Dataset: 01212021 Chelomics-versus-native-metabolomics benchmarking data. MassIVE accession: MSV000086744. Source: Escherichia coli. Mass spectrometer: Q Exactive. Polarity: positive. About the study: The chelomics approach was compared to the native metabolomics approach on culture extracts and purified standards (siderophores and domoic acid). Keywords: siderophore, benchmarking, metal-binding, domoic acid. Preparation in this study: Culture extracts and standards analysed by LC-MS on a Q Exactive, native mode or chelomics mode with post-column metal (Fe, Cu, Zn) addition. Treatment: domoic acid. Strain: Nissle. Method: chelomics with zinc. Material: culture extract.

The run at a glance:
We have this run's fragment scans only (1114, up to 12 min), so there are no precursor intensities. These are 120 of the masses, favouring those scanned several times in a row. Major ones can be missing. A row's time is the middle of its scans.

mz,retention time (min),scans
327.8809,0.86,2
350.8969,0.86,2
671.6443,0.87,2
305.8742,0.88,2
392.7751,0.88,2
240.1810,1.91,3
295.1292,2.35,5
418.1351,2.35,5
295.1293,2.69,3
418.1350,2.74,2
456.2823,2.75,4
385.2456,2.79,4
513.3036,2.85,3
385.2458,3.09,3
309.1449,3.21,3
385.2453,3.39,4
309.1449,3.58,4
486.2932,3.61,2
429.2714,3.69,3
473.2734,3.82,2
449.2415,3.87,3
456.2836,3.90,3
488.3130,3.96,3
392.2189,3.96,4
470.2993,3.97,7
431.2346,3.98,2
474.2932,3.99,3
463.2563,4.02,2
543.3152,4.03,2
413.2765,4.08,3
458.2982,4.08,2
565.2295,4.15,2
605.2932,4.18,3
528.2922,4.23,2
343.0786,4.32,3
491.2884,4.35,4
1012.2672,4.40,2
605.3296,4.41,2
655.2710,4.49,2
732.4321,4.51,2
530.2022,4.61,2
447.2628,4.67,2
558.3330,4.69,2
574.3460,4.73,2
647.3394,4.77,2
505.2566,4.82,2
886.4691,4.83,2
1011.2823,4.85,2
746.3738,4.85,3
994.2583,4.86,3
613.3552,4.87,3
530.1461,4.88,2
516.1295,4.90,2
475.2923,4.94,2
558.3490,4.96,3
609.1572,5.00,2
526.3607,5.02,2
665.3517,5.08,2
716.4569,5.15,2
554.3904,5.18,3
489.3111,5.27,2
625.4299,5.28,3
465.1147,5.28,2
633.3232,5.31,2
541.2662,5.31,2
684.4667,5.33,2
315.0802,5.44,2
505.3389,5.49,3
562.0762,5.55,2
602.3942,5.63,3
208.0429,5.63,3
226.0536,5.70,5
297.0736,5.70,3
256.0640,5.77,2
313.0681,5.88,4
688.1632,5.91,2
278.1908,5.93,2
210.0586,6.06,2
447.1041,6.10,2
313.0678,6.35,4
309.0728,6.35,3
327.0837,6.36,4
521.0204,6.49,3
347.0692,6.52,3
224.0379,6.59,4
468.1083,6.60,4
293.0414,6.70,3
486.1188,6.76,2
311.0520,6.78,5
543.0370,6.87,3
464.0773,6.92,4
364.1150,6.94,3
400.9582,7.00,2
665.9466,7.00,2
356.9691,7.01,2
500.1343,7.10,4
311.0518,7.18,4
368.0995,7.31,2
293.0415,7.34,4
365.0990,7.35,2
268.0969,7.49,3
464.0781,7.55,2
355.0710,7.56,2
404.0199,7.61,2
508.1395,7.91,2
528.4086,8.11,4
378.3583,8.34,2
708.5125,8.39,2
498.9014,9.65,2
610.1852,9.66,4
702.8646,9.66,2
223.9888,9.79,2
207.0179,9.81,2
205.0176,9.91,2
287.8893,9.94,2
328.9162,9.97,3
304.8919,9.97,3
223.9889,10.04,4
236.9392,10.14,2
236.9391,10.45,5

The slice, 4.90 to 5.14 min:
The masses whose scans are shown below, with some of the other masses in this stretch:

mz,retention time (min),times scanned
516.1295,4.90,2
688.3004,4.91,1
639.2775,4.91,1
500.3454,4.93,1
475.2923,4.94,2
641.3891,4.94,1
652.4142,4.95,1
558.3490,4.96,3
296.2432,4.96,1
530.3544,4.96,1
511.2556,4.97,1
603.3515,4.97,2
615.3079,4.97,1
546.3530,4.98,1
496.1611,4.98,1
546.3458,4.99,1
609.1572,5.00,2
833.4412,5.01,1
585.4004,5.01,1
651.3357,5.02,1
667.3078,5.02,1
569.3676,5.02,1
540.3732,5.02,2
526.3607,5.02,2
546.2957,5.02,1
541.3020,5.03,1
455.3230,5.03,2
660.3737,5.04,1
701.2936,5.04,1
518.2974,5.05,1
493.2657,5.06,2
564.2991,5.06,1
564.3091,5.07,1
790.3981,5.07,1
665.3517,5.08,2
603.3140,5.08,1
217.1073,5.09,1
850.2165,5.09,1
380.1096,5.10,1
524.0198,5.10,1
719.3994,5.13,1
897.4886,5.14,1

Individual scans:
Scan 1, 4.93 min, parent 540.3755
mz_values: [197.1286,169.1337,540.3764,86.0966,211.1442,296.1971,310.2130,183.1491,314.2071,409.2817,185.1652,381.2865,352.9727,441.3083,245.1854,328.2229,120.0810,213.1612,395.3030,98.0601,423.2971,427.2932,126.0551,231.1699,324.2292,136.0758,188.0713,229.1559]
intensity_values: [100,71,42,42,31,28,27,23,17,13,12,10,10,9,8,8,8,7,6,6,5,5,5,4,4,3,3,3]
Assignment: Likely formula C27H49N5O6 ([M+H]+, ion C27H50N5O6+). (p = 0.98). Likely class: Polypeptides.
Annotated peaks:
540.3764 precursor
441.3083 C22H41N4O5+
427.2932 C21H39N4O5+
423.2971 C22H39N4O4+
409.2817 C21H37N4O4+
395.3030 C21H39N4O3+
381.2865 C20H37N4O3+
328.2229 C16H30N3O4+
314.2071 C15H28N3O4+
310.2130 C16H28N3O3+
296.1971 C15H26N3O3+
231.1699 C11H23N2O3+
211.1442 C11H19N2O2+
197.1286 C10H17N2O2+
185.1652 C10H21N2O+
183.1491 C10H19N2O+
169.1337 C9H17N2O+
126.0551 C6H8NO2+
120.0810 C8H10N+
98.0601 C5H8NO+
86.0966 C5H12N+

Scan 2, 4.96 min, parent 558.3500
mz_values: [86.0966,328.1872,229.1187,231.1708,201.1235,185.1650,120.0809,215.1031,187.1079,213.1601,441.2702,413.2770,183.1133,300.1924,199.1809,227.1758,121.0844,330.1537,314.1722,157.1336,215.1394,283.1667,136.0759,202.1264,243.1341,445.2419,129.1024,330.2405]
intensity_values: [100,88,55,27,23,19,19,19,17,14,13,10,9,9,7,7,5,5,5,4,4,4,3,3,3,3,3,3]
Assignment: Likely formula C26H47N5O8 ([M+H]+, ion C26H48N5O8+). (p = 1.00).
Annotated peaks:
441.2702 C21H37N4O6+
413.2770 C20H37N4O5+
328.1872 C15H26N3O5+
314.1722 C14H24N3O5+
300.1924 C14H26N3O4+
231.1708 C11H23N2O3+
229.1187 C10H17N2O4+
227.1758 C12H23N2O2+
215.1031 C9H15N2O4+
213.1601 C11H21N2O2+
201.1235 C9H17N2O3+
199.1809 C11H23N2O+
187.1079 C8H15N2O3+
185.1650 C10H21N2O+
183.1133 C9H15N2O2+
157.1336 C8H17N2O+
120.0809 C8H10N+
86.0966 C5H12N+

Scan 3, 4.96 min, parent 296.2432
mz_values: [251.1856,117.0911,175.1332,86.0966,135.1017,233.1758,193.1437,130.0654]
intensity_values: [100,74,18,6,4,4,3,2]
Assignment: [M+NH4]+ of C14H30O5; best candidate, uncertain: CCOCC(C)OCC(C)OCC(C)OCC(C)O. (p = 0.62). Likely class: Organooxygen compounds.
Annotated peaks:
251.1856 C12H27O5+
117.0911 C6H13O2+
Structure candidates for C14H30O5 [M+NH4]+, most likely first:
CCOCC(C)OCC(C)OCC(C)OCC(C)O 62%
2-[2-[2-(2-ethoxypropoxy)propoxy]propoxy]propan-1-ol, CCOC(C)COC(C)COC(C)COC(C)CO 6%
something else 32%

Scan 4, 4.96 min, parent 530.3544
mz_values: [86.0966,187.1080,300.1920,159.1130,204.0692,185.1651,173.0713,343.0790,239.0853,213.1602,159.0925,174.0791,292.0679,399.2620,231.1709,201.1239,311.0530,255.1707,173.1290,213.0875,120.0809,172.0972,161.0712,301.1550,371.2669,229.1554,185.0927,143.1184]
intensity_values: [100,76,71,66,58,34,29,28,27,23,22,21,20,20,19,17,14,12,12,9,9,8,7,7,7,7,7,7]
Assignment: Likely formula C25H47N5O7 ([M+H]+, ion C25H48N5O7+). (p = 0.95).
Annotated peaks:
300.1920 C14H26N3O4+
255.1707 C13H23N2O3+
239.0853 C19H11+
231.1709 C11H23N2O3+
229.1554 C11H21N2O3+
213.1602 C11H21N2O2+
213.0875 C9H13N2O4+
204.0692 C14H8N2+•
201.1239 C9H17N2O3+
187.1080 C8H15N2O3+
185.1651 C10H21N2O+
185.0927 C8H13N2O3+
174.0791 C10H10N2O+•
173.1290 C8H17N2O2+
173.0713 C10H9N2O+
172.0972 C8H14NO3+
161.0712 C9H9N2O+
159.1130 C7H15N2O2+
159.0925 C10H11N2+
143.1184 C7H15N2O+
120.0809 C8H10N+
86.0966 C5H12N+

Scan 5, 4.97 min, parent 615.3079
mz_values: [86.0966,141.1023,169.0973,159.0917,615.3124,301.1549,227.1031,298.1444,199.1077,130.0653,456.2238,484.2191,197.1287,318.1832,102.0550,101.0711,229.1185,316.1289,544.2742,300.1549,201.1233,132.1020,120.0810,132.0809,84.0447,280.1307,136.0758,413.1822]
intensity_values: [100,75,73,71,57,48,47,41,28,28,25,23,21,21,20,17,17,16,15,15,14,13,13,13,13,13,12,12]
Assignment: By mass alone: 169.0973 C8H13N2O2+, 159.0917 C10H11N2+, 141.1023 C7H13N2O+, 136.0758 C8H10NO+, 132.1020 C6H14NO2+, 132.0809 C9H10N+, 130.0653 C9H8N+, 120.0810 C8H10N+, 102.0550 C4H8NO2+, 101.0711 C4H9N2O+, 86.0966 C5H12N+, 84.0447 C4H6NO+. Possible markers: 159.0917 (tryptophan immonium), 130.0653 (indole methylene), 86.0966 (leucine or isoleucine immonium). No confident formula. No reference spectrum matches.

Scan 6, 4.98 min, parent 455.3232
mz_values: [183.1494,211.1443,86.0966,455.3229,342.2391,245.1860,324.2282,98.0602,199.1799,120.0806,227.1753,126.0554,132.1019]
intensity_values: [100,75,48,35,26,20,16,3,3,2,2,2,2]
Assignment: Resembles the [M+H]+ spectrum of diprotin A (CCC(C)C(N)C(=O)N1CCCC1C(=O)NC(C(=O)O)C(C)CC, m/z 342.2387); the precursor differs by +C6H11NO. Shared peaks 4, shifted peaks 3. Ion C23H43N4O5+, neutral C23H42N4O5. Probably a leucine or isoleucine residue added; the site is not known. Treat the relationship as a lead only.
Annotated peaks:
455.3229 precursor
342.2391 C17H32N3O4+
324.2282 C17H30N3O3+
245.1860 C12H25N2O3+
211.1443 C11H19N2O2+
199.1799 C11H23N2O+
183.1494 C10H19N2O+
132.1019 C6H14NO2+
126.0554 C6H8NO2+
98.0602 C5H8NO+
86.0966 C5H12N+

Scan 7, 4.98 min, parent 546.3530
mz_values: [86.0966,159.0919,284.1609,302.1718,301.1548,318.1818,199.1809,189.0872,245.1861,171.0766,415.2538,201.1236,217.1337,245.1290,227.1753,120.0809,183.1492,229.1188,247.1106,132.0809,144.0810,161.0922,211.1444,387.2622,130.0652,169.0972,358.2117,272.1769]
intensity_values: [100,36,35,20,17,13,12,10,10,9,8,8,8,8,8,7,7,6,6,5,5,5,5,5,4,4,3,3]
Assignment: By mass alone: 171.0766 C7H11N2O3+, 159.0919 C10H11N2+, 144.0810 C10H10N+, 132.0809 C9H10N+, 120.0809 C8H10N+, 86.0966 C5H12N+. Possible markers: 159.0919 (tryptophan immonium), 86.0966 (leucine or isoleucine immonium). No confident formula. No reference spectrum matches.

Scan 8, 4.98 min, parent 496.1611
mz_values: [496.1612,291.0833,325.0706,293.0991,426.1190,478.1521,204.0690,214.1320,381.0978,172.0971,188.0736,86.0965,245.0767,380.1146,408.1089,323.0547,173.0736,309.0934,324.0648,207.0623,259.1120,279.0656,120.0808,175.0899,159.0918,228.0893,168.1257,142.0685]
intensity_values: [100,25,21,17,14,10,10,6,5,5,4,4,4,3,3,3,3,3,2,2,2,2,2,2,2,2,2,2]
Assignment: By mass alone: 172.0971 C8H14NO3+, 159.0918 C10H11N2+, 120.0808 C8H10N+, 86.0965 C5H12N+. Possible markers: 86.0965 (leucine or isoleucine immonium). Candidate ion formulas, none certain: C19H26N7O7S+, score 0.20. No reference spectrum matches.

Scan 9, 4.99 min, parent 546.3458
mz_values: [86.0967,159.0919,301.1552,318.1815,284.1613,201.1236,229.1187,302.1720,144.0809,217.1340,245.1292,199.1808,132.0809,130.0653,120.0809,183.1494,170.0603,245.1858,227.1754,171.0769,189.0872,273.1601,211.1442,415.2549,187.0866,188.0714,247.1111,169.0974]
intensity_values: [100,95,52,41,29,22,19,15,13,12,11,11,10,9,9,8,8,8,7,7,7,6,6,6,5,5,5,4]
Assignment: By mass alone: 171.0769 C7H11N2O3+, 159.0919 C10H11N2+, 144.0809 C10H10N+, 132.0809 C9H10N+, 130.0653 C9H8N+, 120.0809 C8H10N+, 86.0967 C5H12N+. Possible markers: 159.0919 (tryptophan immonium), 86.0967 (leucine or isoleucine immonium). No confident formula. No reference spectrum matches.

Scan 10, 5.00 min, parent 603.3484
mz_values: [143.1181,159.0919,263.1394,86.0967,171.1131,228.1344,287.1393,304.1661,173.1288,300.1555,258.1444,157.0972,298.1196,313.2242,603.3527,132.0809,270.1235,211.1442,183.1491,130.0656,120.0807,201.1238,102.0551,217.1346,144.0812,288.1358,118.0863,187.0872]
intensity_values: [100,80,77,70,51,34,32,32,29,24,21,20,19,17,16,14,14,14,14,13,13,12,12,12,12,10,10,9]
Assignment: By mass alone: 173.1288 C8H17N2O2+, 171.1131 C8H15N2O2+, 159.0919 C10H11N2+, 157.0972 C7H13N2O2+, 144.0812 C10H10N+, 143.1181 C7H15N2O+, 132.0809 C9H10N+, 130.0656 C9H8N+, 120.0807 C8H10N+, 118.0863 C5H12NO2+, 102.0551 C4H8NO2+, 86.0967 C5H12N+. Possible markers: 159.0919 (tryptophan immonium), 86.0967 (leucine or isoleucine immonium). No confident formula. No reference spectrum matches.

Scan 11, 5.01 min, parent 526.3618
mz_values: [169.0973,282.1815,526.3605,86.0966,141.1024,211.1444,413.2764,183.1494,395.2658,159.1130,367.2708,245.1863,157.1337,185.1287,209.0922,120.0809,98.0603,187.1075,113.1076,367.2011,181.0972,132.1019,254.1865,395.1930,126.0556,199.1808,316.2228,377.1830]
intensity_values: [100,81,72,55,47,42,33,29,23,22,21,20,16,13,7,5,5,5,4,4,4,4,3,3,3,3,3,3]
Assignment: Likely formula C26H47N5O6 ([M+H]+, ion C26H48N5O6+). (p = 0.98). Likely class: Polypeptides.
Annotated peaks:
526.3605 precursor
413.2764 C20H37N4O5+
395.2658 C20H35N4O4+
367.2708 C19H35N4O3+
282.1815 C14H24N3O3+
245.1863 C12H25N2O3+
211.1444 C11H19N2O2+
209.0922 C10H13N2O3+
187.1075 C8H15N2O3+
185.1287 C9H17N2O2+
183.1494 C10H19N2O+
181.0972 C9H13N2O2+
169.0973 C8H13N2O2+
159.1130 C7H15N2O2+
157.1337 C8H17N2O+
141.1024 C7H13N2O+
120.0809 C8H10N+
113.1076 C6H13N2+
98.0603 C5H8NO+
86.0966 C5H12N+
Structure candidates for C26H47N5O6 [M+H]+, most likely first:
CC(C)CC(N)C(=O)N1CCCC1C(=O)NC(C)C(=O)NC(CC(C)C)C(=O)NC(CC(C)C)C(=O)O 13%
something else 87%

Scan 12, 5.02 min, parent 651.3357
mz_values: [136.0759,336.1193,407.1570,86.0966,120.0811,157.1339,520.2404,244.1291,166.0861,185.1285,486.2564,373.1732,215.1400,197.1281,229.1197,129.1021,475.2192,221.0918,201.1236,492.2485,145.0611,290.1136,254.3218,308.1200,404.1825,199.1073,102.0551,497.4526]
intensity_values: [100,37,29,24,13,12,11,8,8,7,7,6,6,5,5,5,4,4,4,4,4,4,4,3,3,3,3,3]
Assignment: Best ion formula, uncertain: C30H47N6O10+. (p = 0.51).
Annotated peaks:
520.2404 C24H34N5O8+
486.2564 C21H36N5O8+
475.2192 C23H31N4O7+
407.1570 C18H23N4O7+
373.1732 C15H25N4O7+
336.1193 C15H18N3O6+
244.1291 C10H18N3O4+
229.1197 C11H13N6+
215.1400 C10H19N2O3+
197.1281 C10H17N2O2+
185.1285 C9H17N2O2+
166.0861 C9H12NO2+
157.1339 C8H17N2O+
136.0759 C8H10NO+
129.1021 C6H13N2O+
120.0811 C8H10N+
86.0966 C5H12N+

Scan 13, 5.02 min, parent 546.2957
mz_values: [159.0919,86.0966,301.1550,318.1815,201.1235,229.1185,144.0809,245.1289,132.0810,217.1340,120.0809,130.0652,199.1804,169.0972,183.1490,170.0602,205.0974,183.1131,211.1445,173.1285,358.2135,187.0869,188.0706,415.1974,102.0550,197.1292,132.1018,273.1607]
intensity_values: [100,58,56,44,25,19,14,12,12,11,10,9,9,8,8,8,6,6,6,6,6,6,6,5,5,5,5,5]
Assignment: By mass alone: 173.1285 C8H17N2O2+, 169.0972 C8H13N2O2+, 159.0919 C10H11N2+, 144.0809 C10H10N+, 132.0810 C9H10N+, 130.0652 C9H8N+, 120.0809 C8H10N+, 102.0550 C4H8NO2+, 86.0966 C5H12N+. Possible markers: 159.0919 (tryptophan immonium), 86.0966 (leucine or isoleucine immonium). No confident formula. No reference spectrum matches.

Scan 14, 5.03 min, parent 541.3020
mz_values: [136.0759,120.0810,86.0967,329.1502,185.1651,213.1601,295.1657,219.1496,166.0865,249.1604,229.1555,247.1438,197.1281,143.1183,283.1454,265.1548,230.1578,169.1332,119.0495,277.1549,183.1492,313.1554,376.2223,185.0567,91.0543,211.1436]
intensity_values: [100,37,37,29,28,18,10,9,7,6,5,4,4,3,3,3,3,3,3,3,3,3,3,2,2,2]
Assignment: By mass alone: 136.0759 C8H10NO+, 120.0810 C8H10N+, 86.0967 C5H12N+. Possible markers: 136.0759 (tyrosine immonium), 120.0810 (phenylalanine immonium), 86.0967 (leucine or isoleucine immonium). No confident formula. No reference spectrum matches.

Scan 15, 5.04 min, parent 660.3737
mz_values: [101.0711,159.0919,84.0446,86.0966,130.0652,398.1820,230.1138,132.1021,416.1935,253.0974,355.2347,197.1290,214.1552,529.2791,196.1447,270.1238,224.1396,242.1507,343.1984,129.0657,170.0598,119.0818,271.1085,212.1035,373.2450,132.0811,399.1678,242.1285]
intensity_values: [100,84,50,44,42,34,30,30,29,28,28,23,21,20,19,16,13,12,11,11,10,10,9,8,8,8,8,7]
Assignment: Likely formula C32H49N7O8 ([M+H]+, ion C32H50N7O8+). (p = 0.82).
Annotated peaks:
416.1935 C20H26N5O5+
399.1678 C20H23N4O5+
373.2450 C17H33N4O5+
355.2347 C17H31N4O4+
343.1984 C15H27N4O5+
271.1085 C15H15N2O3+
270.1238 C15H16N3O2+
253.0974 C15H13N2O2+
242.1507 C11H20N3O3+
242.1285 C14H16N3O+
230.1138 C9H16N3O4+
224.1396 C11H18N3O2+
214.1552 C10H20N3O2+
212.1035 C9H14N3O3+
197.1290 C10H17N2O2+
196.1447 C10H18N3O+
170.0598 C11H8NO+
159.0919 C10H11N2+
132.1021 C6H14NO2+
132.0811 C9H10N+
130.0652 C9H8N+
129.0657 C5H9N2O2+
119.0818 C4H11N2O2+
101.0711 C4H9N2O+
86.0966 C5H12N+
84.0446 C4H6NO+

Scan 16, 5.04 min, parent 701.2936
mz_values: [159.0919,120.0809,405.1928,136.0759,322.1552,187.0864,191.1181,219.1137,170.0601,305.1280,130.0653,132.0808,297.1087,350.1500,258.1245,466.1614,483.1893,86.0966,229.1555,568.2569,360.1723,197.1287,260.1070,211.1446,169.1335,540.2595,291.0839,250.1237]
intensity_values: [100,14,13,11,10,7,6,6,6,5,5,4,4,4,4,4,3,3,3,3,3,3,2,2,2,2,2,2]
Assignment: By mass alone: 159.0919 C10H11N2+, 136.0759 C8H10NO+, 120.0809 C8H10N+. Possible markers: 159.0919 (tryptophan immonium). Candidate ion formulas, none certain: C45H38FN4O3+, score 0.37; C42H39F2N4O4+, score 0.34. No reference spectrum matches.

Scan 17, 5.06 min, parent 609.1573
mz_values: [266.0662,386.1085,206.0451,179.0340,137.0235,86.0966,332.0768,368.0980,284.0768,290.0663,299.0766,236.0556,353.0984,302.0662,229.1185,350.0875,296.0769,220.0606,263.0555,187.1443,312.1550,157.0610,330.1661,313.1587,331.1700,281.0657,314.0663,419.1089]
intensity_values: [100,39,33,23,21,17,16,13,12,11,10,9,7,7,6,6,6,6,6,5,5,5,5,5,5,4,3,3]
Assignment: Likely formula C26H28N2O15 ([M+H]+, ion C26H29N2O15+). A better scan would help confirm this. (p = 0.76).
Annotated peaks:
386.1085 C16H20NO10+
368.0980 C16H18NO9+
353.0984 C15H17N2O8+
350.0875 C16H16NO8+
332.0768 C16H14NO7+
331.1700 C23H23O2+
313.1587 C23H21O+
302.0662 C15H12NO6+
299.0766 C13H15O8+
296.0769 C13H14NO7+
290.0663 C14H12NO6+
284.0768 C12H14NO7+
281.0657 C13H13O7+
266.0662 C12H12NO6+
263.0555 C13H11O6+
236.0556 C11H10NO5+
229.1185 C10H17N2O4+
220.0606 C11H10NO4+
206.0451 C10H8NO4+
187.1443 C9H19N2O2+
179.0340 C9H7O4+
157.0610 C6H9N2O3+
137.0235 C7H5O3+
86.0966 C5H12N+
Structure candidates, most likely first:
O=C(NC1COC(=O)C(NC(=O)c2cc(C3OC(CO)C(O)C(O)C3O)cc(O)c2O)COC1=O)c1cccc(O)c1O as [M+H]+ (in silico) 6%
O=C(NC(COC(=O)C(CO)NC(=O)c1cc(C2OC(CO)C(O)C(O)C2O)cc(O)c1O)C(=O)O)c1cccc(O)c1O as [M+H-H2O]+ 6%
O=C(NC(COC(=O)C(CO)NC(=O)c1cccc(O)c1O)C(=O)O)c1cc(C2OC(CO)C(O)C(O)C2O)cc(O)c1O as [M+H-H2O]+ 3%
something else 85%

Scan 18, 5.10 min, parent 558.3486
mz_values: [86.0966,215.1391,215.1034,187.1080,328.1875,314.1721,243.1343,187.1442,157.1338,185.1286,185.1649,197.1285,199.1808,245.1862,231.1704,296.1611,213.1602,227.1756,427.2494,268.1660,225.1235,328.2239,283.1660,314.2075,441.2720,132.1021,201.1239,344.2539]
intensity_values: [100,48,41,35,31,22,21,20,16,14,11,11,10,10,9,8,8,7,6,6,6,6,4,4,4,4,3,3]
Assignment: Likely formula C26H47N5O8 ([M+H]+, ion C26H48N5O8+). A better scan would help confirm this. (p = 0.90).
Annotated peaks:
441.2720 C21H37N4O6+
328.2239 C16H30N3O4+
328.1875 C15H26N3O5+
314.2075 C15H28N3O4+
314.1721 C14H24N3O5+
296.1611 C14H22N3O4+
283.1660 C14H23N2O4+
268.1660 C13H22N3O3+
245.1862 C12H25N2O3+
243.1343 C11H19N2O4+
231.1704 C11H23N2O3+
227.1756 C12H23N2O2+
225.1235 C11H17N2O3+
215.1391 C10H19N2O3+
215.1034 C9H15N2O4+
213.1602 C11H21N2O2+
199.1808 C11H23N2O+
197.1285 C10H17N2O2+
187.1442 C9H19N2O2+
187.1080 C8H15N2O3+
185.1649 C10H21N2O+
185.1286 C9H17N2O2+
157.1338 C8H17N2O+
86.0966 C5H12N+

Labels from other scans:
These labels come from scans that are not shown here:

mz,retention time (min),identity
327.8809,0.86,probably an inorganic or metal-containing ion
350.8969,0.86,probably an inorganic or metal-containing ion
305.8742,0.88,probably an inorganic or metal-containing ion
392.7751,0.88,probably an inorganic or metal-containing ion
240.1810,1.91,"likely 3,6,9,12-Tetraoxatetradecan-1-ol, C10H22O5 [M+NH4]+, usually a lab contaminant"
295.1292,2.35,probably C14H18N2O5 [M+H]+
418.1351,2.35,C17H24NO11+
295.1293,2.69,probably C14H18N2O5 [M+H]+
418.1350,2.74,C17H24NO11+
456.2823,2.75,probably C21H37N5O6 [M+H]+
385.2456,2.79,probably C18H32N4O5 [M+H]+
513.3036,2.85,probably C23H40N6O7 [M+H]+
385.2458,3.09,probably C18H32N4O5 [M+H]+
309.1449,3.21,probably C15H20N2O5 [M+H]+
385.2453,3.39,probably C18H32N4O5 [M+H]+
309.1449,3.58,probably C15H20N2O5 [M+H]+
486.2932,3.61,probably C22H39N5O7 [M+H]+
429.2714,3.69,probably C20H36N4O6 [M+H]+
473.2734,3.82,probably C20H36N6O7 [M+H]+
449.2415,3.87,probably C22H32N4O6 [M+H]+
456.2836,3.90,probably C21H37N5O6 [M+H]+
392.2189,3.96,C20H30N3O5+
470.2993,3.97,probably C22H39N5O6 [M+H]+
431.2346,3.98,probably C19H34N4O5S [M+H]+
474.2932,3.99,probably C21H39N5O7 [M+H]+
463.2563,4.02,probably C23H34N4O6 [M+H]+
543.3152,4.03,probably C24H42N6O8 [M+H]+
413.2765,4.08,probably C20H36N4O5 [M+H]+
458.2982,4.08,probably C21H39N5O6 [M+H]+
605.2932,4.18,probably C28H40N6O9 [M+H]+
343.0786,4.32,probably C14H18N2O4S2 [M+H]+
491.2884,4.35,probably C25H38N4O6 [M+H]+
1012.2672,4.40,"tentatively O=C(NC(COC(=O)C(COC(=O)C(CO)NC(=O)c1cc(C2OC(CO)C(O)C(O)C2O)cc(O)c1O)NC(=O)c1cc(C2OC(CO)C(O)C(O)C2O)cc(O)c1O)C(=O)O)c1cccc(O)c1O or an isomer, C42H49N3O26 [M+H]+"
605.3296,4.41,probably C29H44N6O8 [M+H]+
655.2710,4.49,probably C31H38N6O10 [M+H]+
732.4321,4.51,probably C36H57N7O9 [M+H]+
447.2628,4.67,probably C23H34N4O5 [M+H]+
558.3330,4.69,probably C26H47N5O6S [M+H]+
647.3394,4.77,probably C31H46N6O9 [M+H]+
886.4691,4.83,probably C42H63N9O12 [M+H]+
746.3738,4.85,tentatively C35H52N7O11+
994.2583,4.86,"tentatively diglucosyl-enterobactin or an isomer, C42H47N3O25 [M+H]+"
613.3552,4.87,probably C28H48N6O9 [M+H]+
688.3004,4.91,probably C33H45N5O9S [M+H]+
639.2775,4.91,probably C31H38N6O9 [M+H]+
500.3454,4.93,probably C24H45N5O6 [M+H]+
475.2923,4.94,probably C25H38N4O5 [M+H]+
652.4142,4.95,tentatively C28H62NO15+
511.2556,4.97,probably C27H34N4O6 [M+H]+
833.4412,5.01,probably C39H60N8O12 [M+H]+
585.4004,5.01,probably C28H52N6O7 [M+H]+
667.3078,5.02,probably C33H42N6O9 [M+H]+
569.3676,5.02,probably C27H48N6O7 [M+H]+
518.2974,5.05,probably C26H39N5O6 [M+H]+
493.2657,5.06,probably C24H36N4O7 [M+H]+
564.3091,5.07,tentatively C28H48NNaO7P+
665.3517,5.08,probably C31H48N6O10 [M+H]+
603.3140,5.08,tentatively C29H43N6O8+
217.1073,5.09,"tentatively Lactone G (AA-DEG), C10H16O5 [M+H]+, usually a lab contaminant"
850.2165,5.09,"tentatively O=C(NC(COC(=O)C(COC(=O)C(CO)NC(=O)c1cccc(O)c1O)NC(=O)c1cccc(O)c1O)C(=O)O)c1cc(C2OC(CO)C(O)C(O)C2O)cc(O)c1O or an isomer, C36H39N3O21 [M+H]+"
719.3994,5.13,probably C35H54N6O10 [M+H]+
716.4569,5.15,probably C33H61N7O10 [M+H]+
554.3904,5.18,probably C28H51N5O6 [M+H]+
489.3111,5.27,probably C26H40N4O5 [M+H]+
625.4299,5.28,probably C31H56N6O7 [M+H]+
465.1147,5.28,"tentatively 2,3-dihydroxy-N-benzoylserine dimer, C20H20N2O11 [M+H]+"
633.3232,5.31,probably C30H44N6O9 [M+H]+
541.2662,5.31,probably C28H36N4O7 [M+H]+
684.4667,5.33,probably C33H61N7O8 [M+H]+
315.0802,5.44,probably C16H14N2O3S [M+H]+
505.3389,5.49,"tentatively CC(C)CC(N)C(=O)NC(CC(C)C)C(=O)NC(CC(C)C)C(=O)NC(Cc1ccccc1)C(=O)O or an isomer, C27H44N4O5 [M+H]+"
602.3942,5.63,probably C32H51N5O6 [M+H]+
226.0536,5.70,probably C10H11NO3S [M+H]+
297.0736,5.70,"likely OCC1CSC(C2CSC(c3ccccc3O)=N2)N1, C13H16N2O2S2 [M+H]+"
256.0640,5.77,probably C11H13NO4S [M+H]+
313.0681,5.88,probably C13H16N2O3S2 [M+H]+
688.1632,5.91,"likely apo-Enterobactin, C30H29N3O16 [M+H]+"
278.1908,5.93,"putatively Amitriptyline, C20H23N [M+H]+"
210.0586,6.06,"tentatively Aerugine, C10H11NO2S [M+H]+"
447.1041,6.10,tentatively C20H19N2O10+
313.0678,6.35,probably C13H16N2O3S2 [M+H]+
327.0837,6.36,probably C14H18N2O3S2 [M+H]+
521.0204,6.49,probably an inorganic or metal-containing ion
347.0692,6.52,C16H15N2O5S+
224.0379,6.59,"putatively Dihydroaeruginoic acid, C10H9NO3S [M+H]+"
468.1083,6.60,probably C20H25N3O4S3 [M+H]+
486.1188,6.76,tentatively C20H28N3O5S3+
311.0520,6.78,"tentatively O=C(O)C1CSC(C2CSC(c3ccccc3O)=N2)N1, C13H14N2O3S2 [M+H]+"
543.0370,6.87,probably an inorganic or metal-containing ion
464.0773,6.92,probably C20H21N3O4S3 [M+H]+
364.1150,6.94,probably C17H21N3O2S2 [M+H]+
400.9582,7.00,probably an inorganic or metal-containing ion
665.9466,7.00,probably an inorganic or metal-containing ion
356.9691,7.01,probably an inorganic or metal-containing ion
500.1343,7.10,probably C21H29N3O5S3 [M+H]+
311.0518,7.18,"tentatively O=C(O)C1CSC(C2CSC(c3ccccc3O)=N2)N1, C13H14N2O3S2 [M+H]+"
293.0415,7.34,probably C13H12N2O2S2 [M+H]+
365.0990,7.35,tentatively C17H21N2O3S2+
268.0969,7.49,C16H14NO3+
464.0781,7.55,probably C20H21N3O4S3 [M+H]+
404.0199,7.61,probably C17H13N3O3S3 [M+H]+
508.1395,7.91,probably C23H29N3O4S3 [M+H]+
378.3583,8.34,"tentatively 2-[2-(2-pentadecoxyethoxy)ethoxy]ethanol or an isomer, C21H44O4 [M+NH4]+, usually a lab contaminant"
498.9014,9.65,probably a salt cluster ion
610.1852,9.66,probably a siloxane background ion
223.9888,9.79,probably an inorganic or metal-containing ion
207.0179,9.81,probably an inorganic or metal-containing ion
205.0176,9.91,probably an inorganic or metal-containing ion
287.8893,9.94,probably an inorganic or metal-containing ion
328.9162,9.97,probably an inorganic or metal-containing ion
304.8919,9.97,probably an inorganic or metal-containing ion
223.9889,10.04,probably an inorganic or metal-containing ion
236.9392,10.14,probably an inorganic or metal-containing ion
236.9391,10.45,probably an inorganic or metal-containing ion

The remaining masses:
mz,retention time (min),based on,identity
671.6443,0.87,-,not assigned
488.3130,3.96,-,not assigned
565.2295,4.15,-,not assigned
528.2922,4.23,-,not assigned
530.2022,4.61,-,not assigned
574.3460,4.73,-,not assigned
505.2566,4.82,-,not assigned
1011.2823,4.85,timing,probably [M+NH4]+ of the molecule that gives 994.2583 (tentatively diglucosyl-enterobactin or an isomer)
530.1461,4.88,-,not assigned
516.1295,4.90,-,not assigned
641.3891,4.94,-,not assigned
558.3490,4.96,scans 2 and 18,probably C26H47N5O8 [M+H]+
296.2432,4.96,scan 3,"tentatively CCOCC(C)OCC(C)OCC(C)OCC(C)O, C14H30O5 [M+NH4]+, usually a lab contaminant"
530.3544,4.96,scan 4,probably C25H47N5O7 [M+H]+
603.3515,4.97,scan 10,not assigned
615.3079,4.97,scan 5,not assigned
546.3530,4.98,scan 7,not assigned
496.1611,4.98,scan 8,not assigned
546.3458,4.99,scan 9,not assigned
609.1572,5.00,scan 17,probably C26H28N2O15 [M+H]+
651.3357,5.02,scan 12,tentatively C30H47N6O10+
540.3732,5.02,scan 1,probably C27H49N5O6 [M+H]+
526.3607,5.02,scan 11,probably C26H47N5O6 [M+H]+
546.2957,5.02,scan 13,not assigned
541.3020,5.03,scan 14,not assigned
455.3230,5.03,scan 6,probably C23H42N4O5 [M+H]+
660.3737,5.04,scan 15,probably C32H49N7O8 [M+H]+
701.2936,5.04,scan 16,not assigned
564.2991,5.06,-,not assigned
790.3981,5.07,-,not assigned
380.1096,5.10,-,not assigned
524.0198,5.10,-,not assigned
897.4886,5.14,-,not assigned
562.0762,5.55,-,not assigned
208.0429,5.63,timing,probably [M+H-H2O]+ of the molecule that gives 226.0536 (C10H11NO3S)
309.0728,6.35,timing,probably [M+H-H2O]+ of the molecule that gives 327.0837 (C14H18N2O3S2)
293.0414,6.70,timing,probably [M+H-H2O]+ of the molecule that gives 311.0520 (tentatively O=C(O)C1CSC(C2CSC(c3ccccc3O)=N2)N1)
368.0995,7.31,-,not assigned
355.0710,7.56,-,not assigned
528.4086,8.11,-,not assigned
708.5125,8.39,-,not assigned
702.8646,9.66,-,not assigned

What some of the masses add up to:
- At 4.86 min, 2 masses probably come from one molecule, tentatively diglucosyl-enterobactin or an isomer (C42H47N3O25): 994.2583 [M+H]+ and 1011.2823 [M+NH4]+.
- At 5.70 min, 2 masses probably come from one molecule, C10H11NO3S: 226.0536 [M+H]+ and 208.0429 [M+H-H2O]+.
- At 6.36 min, 2 masses probably come from one molecule, C14H18N2O3S2: 327.0837 [M+H]+ and 309.0728 [M+H-H2O]+.
- At 6.78 min, 2 masses probably come from one molecule, tentatively O=C(O)C1CSC(C2CSC(c3ccccc3O)=N2)N1 (C13H14N2O3S2): 311.0520 [M+H]+ and 293.0414 [M+H-H2O]+.